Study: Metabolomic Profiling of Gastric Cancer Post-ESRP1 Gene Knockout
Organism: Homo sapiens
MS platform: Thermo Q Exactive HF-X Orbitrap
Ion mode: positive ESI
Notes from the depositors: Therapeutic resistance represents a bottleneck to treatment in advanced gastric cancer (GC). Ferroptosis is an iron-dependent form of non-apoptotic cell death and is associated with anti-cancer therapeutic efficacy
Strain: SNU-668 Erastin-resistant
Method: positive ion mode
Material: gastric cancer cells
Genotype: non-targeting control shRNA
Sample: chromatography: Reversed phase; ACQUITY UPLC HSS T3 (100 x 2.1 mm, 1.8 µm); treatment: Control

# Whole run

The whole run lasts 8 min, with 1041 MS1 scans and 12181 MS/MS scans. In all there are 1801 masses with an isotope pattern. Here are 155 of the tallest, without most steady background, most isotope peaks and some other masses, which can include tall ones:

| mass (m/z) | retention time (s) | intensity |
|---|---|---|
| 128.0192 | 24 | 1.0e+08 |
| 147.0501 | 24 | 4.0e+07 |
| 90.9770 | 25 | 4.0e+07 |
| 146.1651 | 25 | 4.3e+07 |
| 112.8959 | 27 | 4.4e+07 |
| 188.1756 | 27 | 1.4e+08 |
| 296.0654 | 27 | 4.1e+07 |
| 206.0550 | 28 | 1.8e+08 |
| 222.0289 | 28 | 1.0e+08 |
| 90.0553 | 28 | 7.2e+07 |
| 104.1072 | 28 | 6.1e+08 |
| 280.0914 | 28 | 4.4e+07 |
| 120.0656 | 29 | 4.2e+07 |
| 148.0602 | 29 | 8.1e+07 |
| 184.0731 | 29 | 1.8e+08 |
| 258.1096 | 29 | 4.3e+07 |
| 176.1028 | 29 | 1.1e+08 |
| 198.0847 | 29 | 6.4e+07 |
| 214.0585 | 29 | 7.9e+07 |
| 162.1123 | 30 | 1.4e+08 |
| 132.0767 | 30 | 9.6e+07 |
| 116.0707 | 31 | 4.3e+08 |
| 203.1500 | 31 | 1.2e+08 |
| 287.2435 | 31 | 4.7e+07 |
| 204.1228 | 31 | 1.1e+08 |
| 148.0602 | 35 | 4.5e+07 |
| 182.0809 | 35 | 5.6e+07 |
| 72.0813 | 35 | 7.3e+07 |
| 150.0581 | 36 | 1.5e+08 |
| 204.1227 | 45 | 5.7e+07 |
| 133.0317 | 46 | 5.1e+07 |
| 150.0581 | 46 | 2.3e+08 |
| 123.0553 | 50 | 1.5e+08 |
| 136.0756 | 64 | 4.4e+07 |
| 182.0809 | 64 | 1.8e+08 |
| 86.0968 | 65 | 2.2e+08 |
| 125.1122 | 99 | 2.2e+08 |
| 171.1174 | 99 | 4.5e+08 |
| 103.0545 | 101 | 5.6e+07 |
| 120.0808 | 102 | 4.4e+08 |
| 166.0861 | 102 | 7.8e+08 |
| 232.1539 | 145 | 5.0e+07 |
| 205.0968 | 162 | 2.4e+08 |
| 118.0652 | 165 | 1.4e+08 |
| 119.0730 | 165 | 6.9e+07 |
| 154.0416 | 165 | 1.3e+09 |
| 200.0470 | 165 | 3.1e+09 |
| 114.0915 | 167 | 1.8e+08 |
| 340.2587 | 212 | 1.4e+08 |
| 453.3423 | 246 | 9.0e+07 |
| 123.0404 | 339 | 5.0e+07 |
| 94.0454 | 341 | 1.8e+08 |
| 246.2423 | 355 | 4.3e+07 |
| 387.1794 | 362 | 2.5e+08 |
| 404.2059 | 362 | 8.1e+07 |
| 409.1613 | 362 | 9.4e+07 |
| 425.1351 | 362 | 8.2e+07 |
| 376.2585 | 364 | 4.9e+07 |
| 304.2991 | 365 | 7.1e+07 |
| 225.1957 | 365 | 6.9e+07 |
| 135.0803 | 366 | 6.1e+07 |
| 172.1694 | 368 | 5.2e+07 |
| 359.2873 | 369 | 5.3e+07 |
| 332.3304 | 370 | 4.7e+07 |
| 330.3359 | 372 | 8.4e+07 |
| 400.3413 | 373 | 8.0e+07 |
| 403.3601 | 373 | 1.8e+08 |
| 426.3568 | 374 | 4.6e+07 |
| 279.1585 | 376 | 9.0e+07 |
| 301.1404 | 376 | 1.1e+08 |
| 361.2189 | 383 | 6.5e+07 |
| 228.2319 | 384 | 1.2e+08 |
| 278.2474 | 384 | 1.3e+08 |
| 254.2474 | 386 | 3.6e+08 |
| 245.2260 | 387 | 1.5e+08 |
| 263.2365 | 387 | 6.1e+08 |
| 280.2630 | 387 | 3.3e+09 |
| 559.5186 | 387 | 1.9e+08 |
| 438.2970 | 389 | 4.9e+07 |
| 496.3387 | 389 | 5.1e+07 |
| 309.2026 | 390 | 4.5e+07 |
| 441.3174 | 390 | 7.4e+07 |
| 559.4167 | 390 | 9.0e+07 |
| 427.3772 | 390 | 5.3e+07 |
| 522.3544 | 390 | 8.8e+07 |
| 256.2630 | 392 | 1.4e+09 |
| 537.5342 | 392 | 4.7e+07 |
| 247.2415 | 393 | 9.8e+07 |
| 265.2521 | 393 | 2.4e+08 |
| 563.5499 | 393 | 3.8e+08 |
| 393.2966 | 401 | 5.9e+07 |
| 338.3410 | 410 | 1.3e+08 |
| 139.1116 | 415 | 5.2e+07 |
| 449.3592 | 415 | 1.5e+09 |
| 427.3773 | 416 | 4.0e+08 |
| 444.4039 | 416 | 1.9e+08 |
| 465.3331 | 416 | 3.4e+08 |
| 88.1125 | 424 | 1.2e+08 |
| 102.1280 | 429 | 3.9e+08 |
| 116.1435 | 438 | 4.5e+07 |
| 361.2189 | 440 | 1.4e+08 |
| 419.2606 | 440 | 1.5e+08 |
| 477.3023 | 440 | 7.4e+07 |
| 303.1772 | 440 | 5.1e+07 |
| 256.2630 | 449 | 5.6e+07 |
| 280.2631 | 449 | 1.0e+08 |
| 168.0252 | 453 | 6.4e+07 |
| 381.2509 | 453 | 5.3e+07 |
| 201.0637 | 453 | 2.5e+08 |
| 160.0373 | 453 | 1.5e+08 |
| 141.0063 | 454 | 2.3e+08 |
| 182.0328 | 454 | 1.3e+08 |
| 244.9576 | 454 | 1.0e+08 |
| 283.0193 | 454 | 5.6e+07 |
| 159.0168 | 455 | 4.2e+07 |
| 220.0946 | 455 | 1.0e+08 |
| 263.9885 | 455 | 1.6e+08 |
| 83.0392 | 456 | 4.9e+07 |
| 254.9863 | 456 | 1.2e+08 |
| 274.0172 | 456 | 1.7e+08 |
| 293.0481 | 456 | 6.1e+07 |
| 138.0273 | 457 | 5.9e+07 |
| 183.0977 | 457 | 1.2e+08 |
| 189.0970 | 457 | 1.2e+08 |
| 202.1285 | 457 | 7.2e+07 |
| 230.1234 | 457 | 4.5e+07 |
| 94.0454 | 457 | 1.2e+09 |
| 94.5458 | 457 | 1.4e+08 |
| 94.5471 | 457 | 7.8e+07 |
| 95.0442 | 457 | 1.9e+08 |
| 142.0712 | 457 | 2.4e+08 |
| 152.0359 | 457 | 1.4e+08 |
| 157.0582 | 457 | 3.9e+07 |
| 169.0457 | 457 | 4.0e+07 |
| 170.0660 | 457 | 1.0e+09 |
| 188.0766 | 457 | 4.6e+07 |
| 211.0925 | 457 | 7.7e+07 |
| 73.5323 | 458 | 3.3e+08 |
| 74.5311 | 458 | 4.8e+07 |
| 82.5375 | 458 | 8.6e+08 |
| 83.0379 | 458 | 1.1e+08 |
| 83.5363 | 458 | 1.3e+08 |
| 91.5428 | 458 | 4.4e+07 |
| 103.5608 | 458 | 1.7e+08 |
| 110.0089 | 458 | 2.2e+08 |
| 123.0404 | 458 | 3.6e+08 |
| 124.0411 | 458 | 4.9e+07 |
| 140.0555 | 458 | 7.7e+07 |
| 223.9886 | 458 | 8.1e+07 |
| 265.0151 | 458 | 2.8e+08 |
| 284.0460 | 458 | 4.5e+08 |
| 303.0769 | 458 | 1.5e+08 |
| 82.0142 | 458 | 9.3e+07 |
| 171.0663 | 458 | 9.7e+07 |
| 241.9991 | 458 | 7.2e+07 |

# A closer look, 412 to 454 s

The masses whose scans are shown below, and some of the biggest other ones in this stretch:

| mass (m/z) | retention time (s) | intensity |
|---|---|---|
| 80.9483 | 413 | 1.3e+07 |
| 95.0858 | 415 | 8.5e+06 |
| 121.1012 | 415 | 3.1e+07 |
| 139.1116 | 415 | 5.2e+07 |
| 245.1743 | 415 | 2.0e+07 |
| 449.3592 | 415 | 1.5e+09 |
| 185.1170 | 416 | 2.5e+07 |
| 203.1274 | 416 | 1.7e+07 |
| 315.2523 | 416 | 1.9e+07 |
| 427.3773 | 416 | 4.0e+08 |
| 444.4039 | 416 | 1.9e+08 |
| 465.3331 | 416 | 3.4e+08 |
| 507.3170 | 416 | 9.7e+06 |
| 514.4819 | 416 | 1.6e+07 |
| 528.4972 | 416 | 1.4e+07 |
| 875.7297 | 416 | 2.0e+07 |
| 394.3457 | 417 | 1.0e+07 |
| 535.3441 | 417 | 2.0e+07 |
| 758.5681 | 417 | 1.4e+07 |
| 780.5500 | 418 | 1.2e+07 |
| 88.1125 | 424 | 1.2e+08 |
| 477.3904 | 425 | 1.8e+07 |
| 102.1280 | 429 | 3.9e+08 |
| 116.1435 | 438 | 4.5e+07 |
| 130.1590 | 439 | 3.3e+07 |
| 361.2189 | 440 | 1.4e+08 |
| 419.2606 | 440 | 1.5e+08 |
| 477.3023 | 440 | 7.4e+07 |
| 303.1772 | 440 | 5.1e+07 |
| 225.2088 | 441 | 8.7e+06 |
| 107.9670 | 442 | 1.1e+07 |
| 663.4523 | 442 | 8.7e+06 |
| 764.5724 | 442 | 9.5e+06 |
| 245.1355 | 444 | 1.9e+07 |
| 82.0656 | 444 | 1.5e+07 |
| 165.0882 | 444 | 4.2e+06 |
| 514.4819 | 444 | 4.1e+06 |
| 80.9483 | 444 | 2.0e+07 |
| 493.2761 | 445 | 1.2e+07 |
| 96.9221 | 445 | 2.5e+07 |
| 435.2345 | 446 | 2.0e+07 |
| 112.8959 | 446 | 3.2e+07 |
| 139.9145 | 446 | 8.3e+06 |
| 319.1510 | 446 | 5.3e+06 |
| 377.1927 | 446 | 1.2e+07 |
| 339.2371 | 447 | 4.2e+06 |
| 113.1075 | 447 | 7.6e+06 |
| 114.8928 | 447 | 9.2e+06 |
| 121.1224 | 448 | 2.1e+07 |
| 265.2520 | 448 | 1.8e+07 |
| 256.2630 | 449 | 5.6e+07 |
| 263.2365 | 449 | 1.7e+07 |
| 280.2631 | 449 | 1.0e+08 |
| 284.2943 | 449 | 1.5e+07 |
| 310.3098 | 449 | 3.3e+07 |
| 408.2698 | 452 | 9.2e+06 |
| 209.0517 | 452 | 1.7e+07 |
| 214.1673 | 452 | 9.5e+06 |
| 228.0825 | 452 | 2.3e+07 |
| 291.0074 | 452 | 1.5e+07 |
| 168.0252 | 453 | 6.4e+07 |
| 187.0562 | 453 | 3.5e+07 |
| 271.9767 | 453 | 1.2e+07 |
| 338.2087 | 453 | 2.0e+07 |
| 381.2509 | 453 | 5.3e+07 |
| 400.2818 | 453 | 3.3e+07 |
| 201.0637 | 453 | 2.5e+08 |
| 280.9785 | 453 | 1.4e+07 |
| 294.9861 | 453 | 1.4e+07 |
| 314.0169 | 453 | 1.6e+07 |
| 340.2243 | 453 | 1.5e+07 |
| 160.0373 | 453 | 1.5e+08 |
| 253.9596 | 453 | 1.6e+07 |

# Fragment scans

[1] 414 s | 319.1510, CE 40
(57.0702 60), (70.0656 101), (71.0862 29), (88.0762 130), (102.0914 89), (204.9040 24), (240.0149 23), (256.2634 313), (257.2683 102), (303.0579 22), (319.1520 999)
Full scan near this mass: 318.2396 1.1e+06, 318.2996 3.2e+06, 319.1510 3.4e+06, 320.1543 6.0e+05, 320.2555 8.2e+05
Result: Low-mass fragments fit 102.0914 C5H12NO+, 88.0762 C4H10NO+, 70.0656 C4H8N+, 57.0702 C4H9+.

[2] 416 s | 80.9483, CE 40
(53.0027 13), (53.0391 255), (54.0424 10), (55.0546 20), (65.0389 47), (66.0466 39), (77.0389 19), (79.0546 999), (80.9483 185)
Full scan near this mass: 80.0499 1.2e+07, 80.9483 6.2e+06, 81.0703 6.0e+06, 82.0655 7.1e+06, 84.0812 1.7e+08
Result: No annotation. The spectrum may be mixed.

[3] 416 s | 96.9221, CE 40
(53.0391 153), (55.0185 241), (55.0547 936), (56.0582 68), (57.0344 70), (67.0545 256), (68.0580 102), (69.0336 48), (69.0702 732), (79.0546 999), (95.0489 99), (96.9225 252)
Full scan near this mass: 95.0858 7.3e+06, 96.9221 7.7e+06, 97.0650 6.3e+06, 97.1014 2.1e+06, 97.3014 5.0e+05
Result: Not annotated. The spectrum may be mixed.

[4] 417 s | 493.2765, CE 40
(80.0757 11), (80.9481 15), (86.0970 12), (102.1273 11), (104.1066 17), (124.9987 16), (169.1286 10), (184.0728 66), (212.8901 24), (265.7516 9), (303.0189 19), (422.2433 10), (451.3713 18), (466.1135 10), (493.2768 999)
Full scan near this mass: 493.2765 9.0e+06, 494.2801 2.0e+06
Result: Low-mass fragments fit 104.1066 C5H14NO+, 102.1273 C6H16N+, 86.0970 C5H12N+.

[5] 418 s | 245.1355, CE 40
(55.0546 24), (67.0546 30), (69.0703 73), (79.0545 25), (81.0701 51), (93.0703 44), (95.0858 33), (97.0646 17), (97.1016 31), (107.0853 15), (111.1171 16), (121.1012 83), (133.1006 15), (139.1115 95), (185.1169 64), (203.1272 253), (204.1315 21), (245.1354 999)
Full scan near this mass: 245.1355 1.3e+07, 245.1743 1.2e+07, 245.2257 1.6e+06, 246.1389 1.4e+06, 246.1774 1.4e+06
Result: Low-mass fragments fit 121.1012 C9H13+, 107.0853 C8H11+, 95.0858 C7H11+, 93.0703 C7H9+, 81.0701 C6H9+, 79.0545 C6H7+, 69.0703 C5H9+, 67.0546 C5H7+, 55.0546 C4H7+. The spectrum may be mixed.

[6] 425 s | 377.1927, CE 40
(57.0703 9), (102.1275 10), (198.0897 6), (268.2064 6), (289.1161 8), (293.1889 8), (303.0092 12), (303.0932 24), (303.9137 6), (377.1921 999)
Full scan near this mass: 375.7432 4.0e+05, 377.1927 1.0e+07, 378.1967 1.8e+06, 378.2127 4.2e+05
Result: Ion formula C16H34KO7+; adduct and structure open. This ion alone may not settle the call.

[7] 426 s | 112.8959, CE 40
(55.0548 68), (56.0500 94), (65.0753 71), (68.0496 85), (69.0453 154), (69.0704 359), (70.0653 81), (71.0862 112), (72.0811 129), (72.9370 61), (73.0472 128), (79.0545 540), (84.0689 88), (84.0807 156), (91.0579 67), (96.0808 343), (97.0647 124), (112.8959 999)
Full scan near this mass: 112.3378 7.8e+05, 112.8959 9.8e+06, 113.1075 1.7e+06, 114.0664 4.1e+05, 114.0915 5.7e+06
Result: No annotation.

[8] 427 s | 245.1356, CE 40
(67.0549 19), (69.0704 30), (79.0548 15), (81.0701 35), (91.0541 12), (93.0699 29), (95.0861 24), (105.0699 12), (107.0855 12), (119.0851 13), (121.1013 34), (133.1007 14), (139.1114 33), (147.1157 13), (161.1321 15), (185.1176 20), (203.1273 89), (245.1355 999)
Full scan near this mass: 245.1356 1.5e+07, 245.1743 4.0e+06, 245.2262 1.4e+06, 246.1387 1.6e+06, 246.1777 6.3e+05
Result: Low-mass fragments fit 161.1321 C12H17+, 121.1013 C9H13+, 119.0851 C9H11+, 107.0855 C8H11+, 105.0699 C8H9+, 95.0861 C7H11+, 93.0699 C7H9+, 91.0541 C7H7+, 81.0701 C6H9+, 79.0548 C6H7+, 69.0704 C5H9+. Formula candidates: C10H22NaO5+ 0.25.

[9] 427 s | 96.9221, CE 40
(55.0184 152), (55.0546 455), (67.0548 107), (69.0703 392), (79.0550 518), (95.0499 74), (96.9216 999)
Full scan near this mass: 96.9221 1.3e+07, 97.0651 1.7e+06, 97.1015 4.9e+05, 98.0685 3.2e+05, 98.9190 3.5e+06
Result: Not annotated.

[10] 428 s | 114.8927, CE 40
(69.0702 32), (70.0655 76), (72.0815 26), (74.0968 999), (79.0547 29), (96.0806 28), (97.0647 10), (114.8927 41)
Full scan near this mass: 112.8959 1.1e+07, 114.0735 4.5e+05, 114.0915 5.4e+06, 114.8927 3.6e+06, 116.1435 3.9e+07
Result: Unassigned.

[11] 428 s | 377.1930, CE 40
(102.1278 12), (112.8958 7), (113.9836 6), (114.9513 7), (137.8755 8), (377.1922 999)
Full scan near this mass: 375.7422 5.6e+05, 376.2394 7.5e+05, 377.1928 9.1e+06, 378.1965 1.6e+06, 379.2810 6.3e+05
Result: Ion formula C16H34KO7+; adduct and structure open. This ion alone may not settle the call.

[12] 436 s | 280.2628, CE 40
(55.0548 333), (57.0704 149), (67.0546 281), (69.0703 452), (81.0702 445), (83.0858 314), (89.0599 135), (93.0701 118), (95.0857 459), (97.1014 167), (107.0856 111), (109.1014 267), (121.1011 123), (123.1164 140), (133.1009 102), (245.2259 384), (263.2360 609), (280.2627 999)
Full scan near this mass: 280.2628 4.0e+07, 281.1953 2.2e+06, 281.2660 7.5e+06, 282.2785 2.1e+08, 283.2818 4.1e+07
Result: Ion formula C18H34NO+; adduct and structure open. (p = 1.00). Class: Fatty Acyls.
Fragment ions:
- m/z 55.0548 C4H7+
- m/z 57.0704 C4H9+
- m/z 67.0546 C5H7+
- m/z 69.0703 C5H9+
- m/z 81.0702 C6H9+
- m/z 83.0858 C6H11+
- m/z 93.0701 C7H9+
- m/z 95.0857 C7H11+
- m/z 97.1014 C7H13+
- m/z 107.0856 C8H11+
- m/z 109.1014 C8H13+
- m/z 121.1011 C9H13+
- m/z 123.1164 C9H15+
- m/z 133.1009 C10H13+
- m/z 245.2259 C18H29+
- m/z 280.2627 C18H34NO+ precursor

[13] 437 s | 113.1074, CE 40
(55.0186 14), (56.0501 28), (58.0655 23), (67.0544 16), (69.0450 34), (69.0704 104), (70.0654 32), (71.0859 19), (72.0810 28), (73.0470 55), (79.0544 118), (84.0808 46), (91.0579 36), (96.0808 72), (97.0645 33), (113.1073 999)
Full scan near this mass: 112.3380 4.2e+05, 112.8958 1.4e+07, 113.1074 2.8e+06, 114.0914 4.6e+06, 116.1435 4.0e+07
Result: C6H13N2+; most likely C6H12N2 as [M+H]+. No structure assigned. (p = 0.82) The spectrum may be mixed.
Fragment ions:
- m/z 56.0501 C3H6N+
- m/z 58.0655 C3H8N+
- m/z 67.0544 C5H7+
- m/z 69.0450 C3H5N2+
- m/z 69.0704 C5H9+
- m/z 70.0654 C4H8N+
- m/z 71.0859 C5H11+
- m/z 72.0810 C4H10N+
- m/z 84.0808 C5H10N+
- m/z 96.0808 C6H10N+
- m/z 113.1073 C6H13N2+ precursor

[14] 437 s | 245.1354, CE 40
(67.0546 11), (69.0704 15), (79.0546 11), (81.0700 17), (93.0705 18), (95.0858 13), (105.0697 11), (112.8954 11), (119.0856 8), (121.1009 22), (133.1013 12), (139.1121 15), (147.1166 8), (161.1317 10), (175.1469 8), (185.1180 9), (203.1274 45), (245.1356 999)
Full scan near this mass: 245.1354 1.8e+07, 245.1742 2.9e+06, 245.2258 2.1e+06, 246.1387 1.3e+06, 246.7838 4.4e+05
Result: Low-mass fragments fit 147.1166 C11H15+, 133.1013 C10H13+, 121.1009 C9H13+, 119.0856 C9H11+, 105.0697 C8H9+, 95.0858 C7H11+, 93.0705 C7H9+, 81.0700 C6H9+, 79.0546 C6H7+, 69.0704 C5H9+, 67.0546 C5H7+. Formula candidates: C10H22NaO5+ 0.25.

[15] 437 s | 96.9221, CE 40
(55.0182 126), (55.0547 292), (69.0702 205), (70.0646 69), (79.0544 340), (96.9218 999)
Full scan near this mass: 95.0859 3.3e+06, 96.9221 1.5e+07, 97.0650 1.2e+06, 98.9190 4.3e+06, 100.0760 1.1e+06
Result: Not annotated.

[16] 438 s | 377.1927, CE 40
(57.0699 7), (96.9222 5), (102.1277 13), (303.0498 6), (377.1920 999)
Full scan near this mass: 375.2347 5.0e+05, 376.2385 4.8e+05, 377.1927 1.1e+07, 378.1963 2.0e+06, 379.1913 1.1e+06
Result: Ion formula C16H34KO7+; adduct and structure open. This ion alone may not settle the call.

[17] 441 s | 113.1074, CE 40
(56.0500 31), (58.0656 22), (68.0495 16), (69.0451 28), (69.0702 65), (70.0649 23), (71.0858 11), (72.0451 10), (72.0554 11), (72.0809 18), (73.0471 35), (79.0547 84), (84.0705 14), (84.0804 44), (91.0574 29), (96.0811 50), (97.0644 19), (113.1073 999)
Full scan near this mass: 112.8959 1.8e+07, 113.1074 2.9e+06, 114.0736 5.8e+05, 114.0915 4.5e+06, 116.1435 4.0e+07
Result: C6H13N2+; most likely C6H12N2 as [M+H]+. No structure assigned. (p = 0.82) The spectrum may be mixed.
Fragment ions:
- m/z 56.0500 C3H6N+
- m/z 58.0656 C3H8N+
- m/z 68.0495 C4H6N+
- m/z 69.0451 C3H5N2+
- m/z 69.0702 C5H9+
- m/z 70.0649 C4H8N+
- m/z 71.0858 C5H11+
- m/z 72.0809 C4H10N+
- m/z 84.0804 C5H10N+
- m/z 96.0811 C6H10N+
- m/z 113.1073 C6H13N2+ precursor

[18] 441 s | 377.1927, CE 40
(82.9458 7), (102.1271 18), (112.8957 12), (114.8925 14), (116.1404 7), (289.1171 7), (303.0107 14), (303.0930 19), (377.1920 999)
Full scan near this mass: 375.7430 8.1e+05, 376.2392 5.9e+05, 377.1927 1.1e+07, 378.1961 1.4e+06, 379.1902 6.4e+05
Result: Ion formula C16H34KO7+; adduct and structure open. This ion alone may not settle the call.

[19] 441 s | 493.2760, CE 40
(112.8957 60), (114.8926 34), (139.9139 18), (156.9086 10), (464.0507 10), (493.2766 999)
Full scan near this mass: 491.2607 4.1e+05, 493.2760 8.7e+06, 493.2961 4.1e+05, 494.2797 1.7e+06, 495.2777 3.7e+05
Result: Ion formula C22H46KO9+; adduct and structure open. This ion alone may not settle the call.

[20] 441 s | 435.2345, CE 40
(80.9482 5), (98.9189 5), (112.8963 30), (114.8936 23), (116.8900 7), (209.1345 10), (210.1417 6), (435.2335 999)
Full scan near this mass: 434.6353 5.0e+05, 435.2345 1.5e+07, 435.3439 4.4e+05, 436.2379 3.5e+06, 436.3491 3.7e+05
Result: Best ion formula, uncertain: C19H40KO8+. This ion alone may not settle the call.

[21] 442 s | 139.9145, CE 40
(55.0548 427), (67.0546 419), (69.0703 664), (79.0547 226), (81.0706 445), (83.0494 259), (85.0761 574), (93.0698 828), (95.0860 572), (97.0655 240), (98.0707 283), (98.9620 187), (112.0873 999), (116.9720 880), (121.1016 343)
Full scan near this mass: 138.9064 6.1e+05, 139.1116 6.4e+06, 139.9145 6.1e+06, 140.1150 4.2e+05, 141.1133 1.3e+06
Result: Unassigned.

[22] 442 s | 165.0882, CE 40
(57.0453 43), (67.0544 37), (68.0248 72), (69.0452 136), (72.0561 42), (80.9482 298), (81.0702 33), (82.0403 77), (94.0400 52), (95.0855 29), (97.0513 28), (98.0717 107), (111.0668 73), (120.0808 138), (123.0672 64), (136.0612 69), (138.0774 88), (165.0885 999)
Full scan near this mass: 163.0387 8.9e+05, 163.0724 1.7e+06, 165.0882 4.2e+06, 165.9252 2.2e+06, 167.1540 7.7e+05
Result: Best ion formula, uncertain: C6H9N6+. This spectrum alone may not be enough to confirm it. (p = 0.83).
Fragment ions:
- m/z 57.0453 C2H5N2+
- m/z 69.0452 C3H5N2+
- m/z 82.0403 C3H4N3+
- m/z 94.0400 C4H4N3+
- m/z 98.0717 C4H8N3+
- m/z 111.0668 C4H7N4+
- m/z 123.0672 C5H7N4+
- m/z 136.0612 C5H6N5+
- m/z 138.0774 C5H8N5+
- m/z 165.0885 C6H9N6+ precursor

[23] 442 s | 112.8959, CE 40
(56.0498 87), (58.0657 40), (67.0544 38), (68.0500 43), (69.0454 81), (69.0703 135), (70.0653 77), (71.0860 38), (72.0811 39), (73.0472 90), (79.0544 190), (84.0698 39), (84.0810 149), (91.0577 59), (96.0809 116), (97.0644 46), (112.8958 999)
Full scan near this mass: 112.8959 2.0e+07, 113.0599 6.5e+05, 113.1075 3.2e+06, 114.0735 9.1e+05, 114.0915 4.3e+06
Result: No confident match or formula.

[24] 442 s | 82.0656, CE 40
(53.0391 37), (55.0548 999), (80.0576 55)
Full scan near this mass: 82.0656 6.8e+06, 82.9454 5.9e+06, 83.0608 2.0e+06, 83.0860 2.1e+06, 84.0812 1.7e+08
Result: Best ion formula, uncertain: C5H8N+. (p = 0.64).
Fragment ions:
- m/z 55.0548 C4H7+

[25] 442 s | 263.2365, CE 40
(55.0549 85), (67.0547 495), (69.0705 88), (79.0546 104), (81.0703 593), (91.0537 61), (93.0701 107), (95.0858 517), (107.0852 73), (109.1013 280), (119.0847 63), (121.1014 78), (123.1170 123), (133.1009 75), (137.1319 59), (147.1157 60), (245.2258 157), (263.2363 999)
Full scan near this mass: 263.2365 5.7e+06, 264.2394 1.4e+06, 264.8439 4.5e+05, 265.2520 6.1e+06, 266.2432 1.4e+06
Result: Ion formula C18H31O+; adduct and structure open. (p = 1.00). Class: Fatty Acyls.
Fragment ions:
- m/z 55.0549 C4H7+
- m/z 67.0547 C5H7+
- m/z 69.0705 C5H9+
- m/z 79.0546 C6H7+
- m/z 81.0703 C6H9+
- m/z 91.0537 C7H7+
- m/z 93.0701 C7H9+
- m/z 95.0858 C7H11+
- m/z 107.0852 C8H11+
- m/z 109.1013 C8H13+
- m/z 119.0847 C9H11+
- m/z 121.1014 C9H13+
- m/z 123.1170 C9H15+
- m/z 133.1009 C10H13+
- m/z 137.1319 C10H17+
- m/z 245.2258 C18H29+
- m/z 263.2363 C18H31O+ precursor

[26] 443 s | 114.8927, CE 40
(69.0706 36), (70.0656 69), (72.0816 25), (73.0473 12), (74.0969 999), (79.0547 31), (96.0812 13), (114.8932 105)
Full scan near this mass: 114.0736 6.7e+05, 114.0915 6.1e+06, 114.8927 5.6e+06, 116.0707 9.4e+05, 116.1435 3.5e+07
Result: No annotation.

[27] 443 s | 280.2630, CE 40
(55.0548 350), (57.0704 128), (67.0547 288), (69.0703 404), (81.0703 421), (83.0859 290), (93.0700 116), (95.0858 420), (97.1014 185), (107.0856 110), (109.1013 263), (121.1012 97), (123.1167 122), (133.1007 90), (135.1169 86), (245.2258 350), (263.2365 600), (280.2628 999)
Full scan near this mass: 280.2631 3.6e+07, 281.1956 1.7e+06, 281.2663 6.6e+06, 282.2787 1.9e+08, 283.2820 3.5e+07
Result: Tentatively the lipid FA 18:2 amide (C18H33NO, [M+H]+). (p = 0.66).
Fragment ions:
- m/z 55.0548 C4H7+
- m/z 57.0704 C4H9+
- m/z 67.0547 C5H7+
- m/z 69.0703 C5H9+
- m/z 81.0703 C6H9+
- m/z 83.0859 C6H11+
- m/z 93.0700 C7H9+
- m/z 95.0858 C7H11+
- m/z 97.1014 C7H13+
- m/z 107.0856 C8H11+
- m/z 109.1013 C8H13+
- m/z 121.1012 C9H13+
- m/z 123.1167 C9H15+
- m/z 133.1007 C10H13+
- m/z 135.1169 C10H15+
- m/z 245.2258 C18H29+
- m/z 263.2365 C18H31O+
- m/z 280.2628 C18H34NO+ precursor

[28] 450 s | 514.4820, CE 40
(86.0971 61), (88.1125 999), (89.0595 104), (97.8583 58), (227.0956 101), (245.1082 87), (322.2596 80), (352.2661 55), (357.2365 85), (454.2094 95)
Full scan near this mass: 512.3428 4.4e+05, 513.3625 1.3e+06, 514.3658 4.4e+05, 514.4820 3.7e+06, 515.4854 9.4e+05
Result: Low-mass fragments fit 89.0595 C4H9O2+, 88.1125 C5H14N+. Formula candidates: C31H64NO4+ 0.73.

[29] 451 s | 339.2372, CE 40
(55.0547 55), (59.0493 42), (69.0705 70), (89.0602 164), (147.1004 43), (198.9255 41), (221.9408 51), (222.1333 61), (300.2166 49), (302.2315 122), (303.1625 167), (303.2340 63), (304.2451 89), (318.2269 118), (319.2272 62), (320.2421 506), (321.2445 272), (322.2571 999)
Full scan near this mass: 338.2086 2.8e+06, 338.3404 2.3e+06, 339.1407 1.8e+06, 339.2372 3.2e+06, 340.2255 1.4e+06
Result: Ion formula C16H35O7+; adduct and structure open. This scan alone may not settle the call. Some main peaks are unassigned, so the spectrum may be mixed. The spectrum may be mixed.

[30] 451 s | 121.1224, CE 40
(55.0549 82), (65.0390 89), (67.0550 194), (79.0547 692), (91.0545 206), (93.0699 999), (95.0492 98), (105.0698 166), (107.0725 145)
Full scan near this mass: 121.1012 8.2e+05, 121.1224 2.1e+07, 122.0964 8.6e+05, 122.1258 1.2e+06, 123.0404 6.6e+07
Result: Unassigned.

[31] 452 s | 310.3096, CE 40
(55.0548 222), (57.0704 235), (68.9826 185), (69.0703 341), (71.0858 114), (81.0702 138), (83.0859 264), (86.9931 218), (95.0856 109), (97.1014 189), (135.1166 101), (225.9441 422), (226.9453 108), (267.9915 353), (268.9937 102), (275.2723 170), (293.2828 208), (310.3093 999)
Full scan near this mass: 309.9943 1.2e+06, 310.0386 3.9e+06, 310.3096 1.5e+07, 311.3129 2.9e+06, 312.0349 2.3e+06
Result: Best ion formula, uncertain: C20H40NO+. (p = 0.69).
Fragment ions:
- m/z 55.0548 C4H7+
- m/z 57.0704 C4H9+
- m/z 69.0703 C5H9+
- m/z 71.0858 C5H11+
- m/z 81.0702 C6H9+
- m/z 83.0859 C6H11+
- m/z 95.0856 C7H11+
- m/z 97.1014 C7H13+
- m/z 135.1166 C10H15+
- m/z 310.3093 C20H40NO+ precursor

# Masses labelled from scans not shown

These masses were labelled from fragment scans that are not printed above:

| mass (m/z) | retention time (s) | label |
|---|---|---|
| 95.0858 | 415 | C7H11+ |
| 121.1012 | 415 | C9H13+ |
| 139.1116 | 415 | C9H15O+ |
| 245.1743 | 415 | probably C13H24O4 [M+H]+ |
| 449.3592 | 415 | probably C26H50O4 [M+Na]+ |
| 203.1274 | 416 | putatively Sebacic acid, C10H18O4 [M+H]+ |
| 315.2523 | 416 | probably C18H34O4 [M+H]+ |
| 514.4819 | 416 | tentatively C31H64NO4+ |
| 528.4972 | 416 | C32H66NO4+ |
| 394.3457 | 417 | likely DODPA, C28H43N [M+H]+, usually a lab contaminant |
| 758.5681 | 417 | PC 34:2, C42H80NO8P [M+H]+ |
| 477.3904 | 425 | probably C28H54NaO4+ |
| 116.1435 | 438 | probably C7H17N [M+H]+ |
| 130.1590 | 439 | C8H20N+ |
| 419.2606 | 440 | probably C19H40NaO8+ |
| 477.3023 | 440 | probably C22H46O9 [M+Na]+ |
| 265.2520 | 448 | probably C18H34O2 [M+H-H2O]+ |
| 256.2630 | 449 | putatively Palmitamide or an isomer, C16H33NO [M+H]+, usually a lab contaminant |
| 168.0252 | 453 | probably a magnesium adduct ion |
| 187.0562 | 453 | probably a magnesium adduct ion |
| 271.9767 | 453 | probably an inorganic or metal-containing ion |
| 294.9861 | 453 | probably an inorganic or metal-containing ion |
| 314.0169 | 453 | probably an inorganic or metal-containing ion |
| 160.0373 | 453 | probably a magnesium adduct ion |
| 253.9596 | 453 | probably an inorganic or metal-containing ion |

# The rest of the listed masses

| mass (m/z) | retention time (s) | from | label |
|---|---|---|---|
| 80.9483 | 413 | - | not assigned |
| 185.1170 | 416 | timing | probably [M+H-H2O]+ of the molecule that gives 203.1274 (putatively Sebacic acid) |
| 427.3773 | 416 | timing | probably [M+H]+ of the molecule that gives 449.3592 (C26H50O4) |
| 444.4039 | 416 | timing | probably [M+NH4]+ of the molecule that gives 449.3592 (C26H50O4) |
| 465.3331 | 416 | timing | probably [M+K]+ of the molecule that gives 449.3592 (C26H50O4) |
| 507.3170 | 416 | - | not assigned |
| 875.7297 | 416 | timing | probably [2M+Na]+ of the molecule that gives 449.3592 (C26H50O4) |
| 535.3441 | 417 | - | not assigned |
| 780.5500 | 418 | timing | probably [M+Na]+ of the molecule that gives 758.5681 (PC 34:2) |
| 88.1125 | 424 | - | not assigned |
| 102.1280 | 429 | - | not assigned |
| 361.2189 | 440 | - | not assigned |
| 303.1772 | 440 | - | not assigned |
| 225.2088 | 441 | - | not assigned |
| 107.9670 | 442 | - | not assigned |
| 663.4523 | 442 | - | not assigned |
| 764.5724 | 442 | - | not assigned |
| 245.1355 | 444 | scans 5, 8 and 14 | not assigned |
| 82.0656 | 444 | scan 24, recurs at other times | tentatively C5H8N+ (perhaps background, or a peak's tail) |
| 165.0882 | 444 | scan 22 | tentatively C6H9N6+ |
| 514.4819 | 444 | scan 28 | not assigned |
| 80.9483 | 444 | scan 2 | not assigned |
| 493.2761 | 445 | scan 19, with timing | probably [M+K]+ of the molecule that gives 477.3023 (C22H46O9) |
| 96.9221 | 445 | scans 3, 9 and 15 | not assigned |
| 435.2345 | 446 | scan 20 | tentatively C19H40KO8+ |
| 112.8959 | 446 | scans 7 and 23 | not assigned |
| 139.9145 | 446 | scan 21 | not assigned |
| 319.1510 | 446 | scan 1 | not assigned |
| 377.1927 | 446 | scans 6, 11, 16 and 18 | probably C16H34KO7+ |
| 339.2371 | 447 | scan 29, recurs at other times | probably C16H35O7+ (the spectrum may be mixed) (perhaps background, or a peak's tail) |
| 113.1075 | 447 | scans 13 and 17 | probably C6H12N2 [M+H]+ (the spectrum may be mixed) |
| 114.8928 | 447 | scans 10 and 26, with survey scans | probably an isotope peak of 112.8959 |
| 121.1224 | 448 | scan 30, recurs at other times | not assigned (perhaps background, or a peak's tail) |
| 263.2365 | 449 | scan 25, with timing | probably [M+H-NH3]+ of the molecule that gives 280.2631 (tentatively FA 18:2 amide) |
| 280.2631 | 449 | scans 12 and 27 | tentatively FA 18:2 amide, C18H33NO [M+H]+ |
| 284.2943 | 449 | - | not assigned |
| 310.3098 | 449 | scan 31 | tentatively C20H40NO+ |
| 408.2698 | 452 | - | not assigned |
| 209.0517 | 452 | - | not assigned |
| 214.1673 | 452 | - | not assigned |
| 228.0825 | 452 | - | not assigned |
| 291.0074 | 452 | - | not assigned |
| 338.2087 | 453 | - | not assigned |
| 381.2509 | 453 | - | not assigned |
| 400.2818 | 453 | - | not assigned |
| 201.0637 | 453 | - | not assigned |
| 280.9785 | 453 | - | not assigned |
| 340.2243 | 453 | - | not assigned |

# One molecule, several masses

- At 415 s, 5 masses probably come from one molecule, C26H50O4: 449.3592 [M+Na]+, 427.3773 [M+H]+, 444.4039 [M+NH4]+, 465.3331 [M+K]+ and 875.7297 [2M+Na]+.
- At 416 s, 2 masses probably come from one molecule, putatively Sebacic acid (C10H18O4): 203.1274 [M+H]+ and 185.1170 [M+H-H2O]+.
- At 417 s, 2 masses probably come from one molecule, PC 34:2 (C42H80NO8P): 758.5681 [M+H]+ and 780.5500 [M+Na]+.
- At 440 s, 2 masses probably come from one molecule, C22H46O9: 477.3023 [M+Na]+ and 493.2761 [M+K]+.
- At 449 s, 2 masses probably come from one molecule, tentatively FA 18:2 amide (C18H33NO): 280.2631 [M+H]+ and 263.2365 [M+H-NH3]+.